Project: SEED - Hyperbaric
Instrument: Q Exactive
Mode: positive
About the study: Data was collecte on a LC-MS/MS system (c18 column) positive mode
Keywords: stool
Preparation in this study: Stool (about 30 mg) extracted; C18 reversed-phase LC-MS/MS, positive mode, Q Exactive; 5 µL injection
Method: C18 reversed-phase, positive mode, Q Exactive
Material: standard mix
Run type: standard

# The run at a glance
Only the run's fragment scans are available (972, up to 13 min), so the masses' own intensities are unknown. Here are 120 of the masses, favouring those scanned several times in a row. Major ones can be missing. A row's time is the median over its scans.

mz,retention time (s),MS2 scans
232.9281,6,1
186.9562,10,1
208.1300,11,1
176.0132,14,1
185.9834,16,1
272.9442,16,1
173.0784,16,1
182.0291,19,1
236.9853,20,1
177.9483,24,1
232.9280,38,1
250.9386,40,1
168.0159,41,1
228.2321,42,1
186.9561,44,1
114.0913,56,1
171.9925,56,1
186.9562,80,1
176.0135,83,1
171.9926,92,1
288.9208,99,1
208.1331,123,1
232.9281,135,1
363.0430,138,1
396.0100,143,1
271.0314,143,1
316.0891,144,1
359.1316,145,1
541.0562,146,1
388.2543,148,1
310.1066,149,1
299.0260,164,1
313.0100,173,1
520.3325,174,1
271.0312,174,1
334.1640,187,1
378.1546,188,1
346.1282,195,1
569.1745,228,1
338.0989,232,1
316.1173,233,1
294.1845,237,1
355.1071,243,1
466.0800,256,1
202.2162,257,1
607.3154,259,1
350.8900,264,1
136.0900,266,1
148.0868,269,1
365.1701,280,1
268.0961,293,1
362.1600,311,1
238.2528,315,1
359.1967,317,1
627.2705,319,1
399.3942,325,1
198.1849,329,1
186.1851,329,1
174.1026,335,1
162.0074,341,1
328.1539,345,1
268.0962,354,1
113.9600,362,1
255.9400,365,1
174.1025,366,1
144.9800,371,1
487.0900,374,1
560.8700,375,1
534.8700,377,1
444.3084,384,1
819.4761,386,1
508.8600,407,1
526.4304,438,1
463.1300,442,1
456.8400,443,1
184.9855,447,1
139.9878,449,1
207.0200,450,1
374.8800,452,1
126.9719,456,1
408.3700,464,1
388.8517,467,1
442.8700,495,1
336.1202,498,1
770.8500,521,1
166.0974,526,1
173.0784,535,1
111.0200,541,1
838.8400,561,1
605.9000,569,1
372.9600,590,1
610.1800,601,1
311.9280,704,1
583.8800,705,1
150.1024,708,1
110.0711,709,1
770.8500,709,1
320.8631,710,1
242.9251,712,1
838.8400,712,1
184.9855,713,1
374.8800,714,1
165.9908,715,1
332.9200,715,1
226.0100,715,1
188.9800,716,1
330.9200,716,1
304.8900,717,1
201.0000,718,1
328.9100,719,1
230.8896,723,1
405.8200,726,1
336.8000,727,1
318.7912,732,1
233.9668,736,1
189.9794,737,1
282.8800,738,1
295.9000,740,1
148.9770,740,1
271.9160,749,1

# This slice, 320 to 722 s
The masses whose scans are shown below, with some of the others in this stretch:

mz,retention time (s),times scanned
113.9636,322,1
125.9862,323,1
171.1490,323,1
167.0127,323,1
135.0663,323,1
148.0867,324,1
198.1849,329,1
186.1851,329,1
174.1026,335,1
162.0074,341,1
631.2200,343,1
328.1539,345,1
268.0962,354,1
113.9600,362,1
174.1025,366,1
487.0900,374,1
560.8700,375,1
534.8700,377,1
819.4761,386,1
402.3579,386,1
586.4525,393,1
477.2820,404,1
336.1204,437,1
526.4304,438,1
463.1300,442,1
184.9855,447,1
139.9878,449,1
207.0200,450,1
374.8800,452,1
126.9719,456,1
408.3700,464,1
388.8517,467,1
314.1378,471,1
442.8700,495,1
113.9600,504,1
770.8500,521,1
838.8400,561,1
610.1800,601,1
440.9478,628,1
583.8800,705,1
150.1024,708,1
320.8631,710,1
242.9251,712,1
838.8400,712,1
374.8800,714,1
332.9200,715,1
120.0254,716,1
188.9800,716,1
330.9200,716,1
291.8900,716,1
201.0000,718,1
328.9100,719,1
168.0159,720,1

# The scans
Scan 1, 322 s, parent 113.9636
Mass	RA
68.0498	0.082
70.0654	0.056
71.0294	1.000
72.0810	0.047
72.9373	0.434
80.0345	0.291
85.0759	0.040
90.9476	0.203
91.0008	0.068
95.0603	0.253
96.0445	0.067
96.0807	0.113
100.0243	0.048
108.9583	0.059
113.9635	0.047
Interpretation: Not annotated.

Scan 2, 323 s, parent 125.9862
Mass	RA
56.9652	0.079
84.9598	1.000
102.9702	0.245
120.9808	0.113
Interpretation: Reads as calcium adduct ion (CaC3H4NO2+). Estimated probability 0.65.

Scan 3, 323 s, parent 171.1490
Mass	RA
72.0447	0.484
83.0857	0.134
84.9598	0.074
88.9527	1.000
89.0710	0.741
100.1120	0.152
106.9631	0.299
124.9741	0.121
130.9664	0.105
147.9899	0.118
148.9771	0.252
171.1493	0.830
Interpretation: C9H19N2O+; most likely C9H18N2O as [M+H]+. No structure assigned.

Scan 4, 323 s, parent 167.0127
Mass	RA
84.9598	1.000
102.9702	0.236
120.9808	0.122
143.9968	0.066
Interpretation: Likely inorganic or metal-containing ion. Estimated probability 0.80.

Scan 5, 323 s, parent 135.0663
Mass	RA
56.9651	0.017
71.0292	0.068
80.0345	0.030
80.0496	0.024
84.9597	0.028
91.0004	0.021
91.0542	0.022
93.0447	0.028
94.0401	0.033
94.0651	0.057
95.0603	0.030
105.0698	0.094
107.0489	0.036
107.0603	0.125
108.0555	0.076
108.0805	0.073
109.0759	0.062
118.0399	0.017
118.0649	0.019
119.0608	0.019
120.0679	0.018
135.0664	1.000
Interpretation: Ion formula probably C6H7N4+.

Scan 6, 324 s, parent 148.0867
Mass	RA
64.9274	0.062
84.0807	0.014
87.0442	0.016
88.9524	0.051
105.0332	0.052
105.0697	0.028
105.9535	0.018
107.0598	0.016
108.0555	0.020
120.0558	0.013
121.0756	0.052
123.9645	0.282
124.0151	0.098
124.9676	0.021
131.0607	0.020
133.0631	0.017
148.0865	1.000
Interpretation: Ion formula probably C8H10N3+. This scan alone may not settle the call.

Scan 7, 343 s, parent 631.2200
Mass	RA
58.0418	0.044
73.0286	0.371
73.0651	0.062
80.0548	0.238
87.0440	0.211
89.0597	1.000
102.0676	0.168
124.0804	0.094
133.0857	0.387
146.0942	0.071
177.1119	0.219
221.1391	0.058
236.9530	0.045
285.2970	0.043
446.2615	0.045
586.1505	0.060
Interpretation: Not annotated.

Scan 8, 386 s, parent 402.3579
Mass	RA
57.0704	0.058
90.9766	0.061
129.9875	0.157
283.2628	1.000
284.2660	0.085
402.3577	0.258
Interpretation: Ion formula probably C23H48NO4+. Estimated probability 0.60.
Candidates, with the chance of each: 0.37 2-hexadecanoyloxyethyl-bis(2-hydroxyethyl)-methylazanium, CCCCCCCCCCCCCCCC(=O)OCC[N+](C)(CCO)CCO as [M]+ | 0.04 2-(2-prop-2-enoxyethoxy)ethyl hexadecanoate, C=CCOCCOCCOC(=O)CCCCCCCCCCCCCCC as [M+NH4]+ | 0.59 not listed
Assigned peaks: m/z 57.0704 C4H9+ | m/z 283.2628 C18H35O2+ | m/z 402.3577 precursor

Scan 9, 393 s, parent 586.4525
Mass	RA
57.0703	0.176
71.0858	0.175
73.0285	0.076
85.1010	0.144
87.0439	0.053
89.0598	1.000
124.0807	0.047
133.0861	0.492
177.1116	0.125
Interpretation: [M+NH4]+ of C29H60O10; a weak lead is CCCCCCCCCCCOCCOCCOCCOCCOCCOCCOCCOCCOCCO or something close to it. Estimated probability 0.53.
Assigned peaks: m/z 57.0703 C4H9+ | m/z 71.0858 C5H11+ | m/z 73.0285 C3H5O2+ | m/z 85.1010 C6H13+ | m/z 87.0439 C4H7O2+ | m/z 89.0598 C4H9O2+ | m/z 133.0861 C6H13O3+ | m/z 177.1116 C8H17O4+

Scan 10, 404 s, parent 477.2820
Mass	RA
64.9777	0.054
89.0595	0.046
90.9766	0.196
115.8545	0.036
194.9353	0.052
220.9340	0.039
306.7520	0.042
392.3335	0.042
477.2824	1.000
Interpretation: Ion formula probably C25H42NaO7+. Another ion of the same compound would help confirm this.

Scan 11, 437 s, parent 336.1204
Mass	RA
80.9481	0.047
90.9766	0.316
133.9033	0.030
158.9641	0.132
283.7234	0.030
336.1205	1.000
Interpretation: The ion is C18H19NNaO4+. Another ion of the same compound would help confirm this.

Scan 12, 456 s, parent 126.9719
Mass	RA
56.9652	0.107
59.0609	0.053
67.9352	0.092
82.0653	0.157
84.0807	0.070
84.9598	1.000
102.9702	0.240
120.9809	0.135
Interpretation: Likely inorganic or metal-containing ion. Estimated probability 0.80.

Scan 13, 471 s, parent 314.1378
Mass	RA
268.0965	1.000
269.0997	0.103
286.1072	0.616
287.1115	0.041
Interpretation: [M+H]+ of C18H19NO4, probably Coumarin 314, CCOC(=O)c1cc2cc3c4c(c2oc1=O)CCCN4CCC3. Estimated probability 0.87. Likely class: Coumarins and derivatives.
Candidates for C18H19NO4 [M+H]+, with the chance of each: 0.87 Coumarin 314, CCOC(=O)c1cc2cc3c4c(c2oc1=O)CCCN4CCC3 | 0.13 not listed
Assigned peaks: m/z 268.0965 C16H14NO3+ | m/z 286.1072 C16H16NO4+

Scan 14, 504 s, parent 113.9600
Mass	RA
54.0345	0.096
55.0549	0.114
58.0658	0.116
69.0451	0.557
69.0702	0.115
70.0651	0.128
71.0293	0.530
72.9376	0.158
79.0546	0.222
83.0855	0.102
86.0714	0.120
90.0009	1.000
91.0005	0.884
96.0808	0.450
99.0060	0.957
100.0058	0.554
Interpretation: Unknown.

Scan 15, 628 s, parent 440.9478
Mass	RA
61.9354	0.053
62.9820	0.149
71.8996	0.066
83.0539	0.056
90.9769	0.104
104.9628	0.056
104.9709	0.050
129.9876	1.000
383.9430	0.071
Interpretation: Likely inorganic or metal-containing ion. This scan alone may not settle the call. Estimated probability 0.76.

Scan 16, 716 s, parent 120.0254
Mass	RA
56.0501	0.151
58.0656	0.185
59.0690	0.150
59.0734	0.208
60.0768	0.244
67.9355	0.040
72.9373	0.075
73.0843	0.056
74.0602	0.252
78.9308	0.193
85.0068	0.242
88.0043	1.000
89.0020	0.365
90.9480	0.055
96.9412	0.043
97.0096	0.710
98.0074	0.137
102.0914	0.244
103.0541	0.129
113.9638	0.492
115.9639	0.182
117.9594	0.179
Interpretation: Unassigned.

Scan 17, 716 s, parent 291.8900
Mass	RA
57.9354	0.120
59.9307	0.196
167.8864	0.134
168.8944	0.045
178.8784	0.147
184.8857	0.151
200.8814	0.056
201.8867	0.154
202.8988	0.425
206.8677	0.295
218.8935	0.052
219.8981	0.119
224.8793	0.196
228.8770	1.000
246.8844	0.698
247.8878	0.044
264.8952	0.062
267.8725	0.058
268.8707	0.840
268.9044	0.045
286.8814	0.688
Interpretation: Likely inorganic or metal-containing ion. Estimated probability 0.80.

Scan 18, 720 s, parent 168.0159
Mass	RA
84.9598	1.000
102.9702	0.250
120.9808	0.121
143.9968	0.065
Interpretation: Likely inorganic or metal-containing ion. Estimated probability 0.80.

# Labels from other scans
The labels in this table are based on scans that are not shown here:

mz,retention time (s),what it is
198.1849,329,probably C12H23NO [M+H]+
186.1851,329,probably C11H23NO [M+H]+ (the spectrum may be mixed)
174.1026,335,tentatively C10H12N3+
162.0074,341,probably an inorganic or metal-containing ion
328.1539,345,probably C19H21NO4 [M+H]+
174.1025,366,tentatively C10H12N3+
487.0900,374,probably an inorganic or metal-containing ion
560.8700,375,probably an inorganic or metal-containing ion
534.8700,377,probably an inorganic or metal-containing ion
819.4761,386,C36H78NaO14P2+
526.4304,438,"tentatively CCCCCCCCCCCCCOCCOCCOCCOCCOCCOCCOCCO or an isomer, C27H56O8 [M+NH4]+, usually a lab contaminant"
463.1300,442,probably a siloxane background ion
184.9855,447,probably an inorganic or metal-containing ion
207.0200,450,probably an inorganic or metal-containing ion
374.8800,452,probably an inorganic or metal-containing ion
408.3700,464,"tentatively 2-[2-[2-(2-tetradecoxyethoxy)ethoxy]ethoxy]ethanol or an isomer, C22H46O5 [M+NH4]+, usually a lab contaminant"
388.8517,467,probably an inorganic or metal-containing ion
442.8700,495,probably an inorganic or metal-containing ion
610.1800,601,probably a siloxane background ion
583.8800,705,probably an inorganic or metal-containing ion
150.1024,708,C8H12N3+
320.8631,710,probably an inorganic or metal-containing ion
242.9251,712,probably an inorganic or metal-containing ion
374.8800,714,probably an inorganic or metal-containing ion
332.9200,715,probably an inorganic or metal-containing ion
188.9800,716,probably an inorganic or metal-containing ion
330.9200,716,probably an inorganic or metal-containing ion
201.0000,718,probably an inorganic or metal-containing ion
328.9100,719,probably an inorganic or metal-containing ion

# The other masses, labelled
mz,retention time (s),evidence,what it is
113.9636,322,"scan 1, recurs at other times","unassigned (perhaps background, or a peak's tail)"
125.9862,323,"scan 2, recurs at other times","probably a calcium adduct ion (perhaps background, or a peak's tail)"
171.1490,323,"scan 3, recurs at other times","probably C9H18N2O [M+H]+ (perhaps background, or a peak's tail)"
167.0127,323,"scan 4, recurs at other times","probably an inorganic or metal-containing ion (perhaps background, or a peak's tail)"
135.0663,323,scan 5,tentatively C6H7N4+
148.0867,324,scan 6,tentatively C8H10N3+
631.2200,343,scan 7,unassigned
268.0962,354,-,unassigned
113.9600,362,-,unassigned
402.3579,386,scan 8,tentatively C23H48NO4+
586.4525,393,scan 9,"tentatively CCCCCCCCCCCOCCOCCOCCOCCOCCOCCOCCOCCOCCO or an isomer, C29H60O10 [M+NH4]+, usually a lab contaminant"
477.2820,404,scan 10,tentatively C25H42NaO7+
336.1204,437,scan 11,probably C18H19NNaO4+
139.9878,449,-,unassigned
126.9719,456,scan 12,probably an inorganic or metal-containing ion
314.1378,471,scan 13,"likely Coumarin 314, C18H19NO4 [M+H]+, usually a lab contaminant"
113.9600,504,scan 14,unassigned
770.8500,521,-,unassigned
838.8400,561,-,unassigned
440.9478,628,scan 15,probably an inorganic or metal-containing ion
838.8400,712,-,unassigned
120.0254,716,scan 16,unassigned
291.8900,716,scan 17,probably an inorganic or metal-containing ion
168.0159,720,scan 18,probably an inorganic or metal-containing ion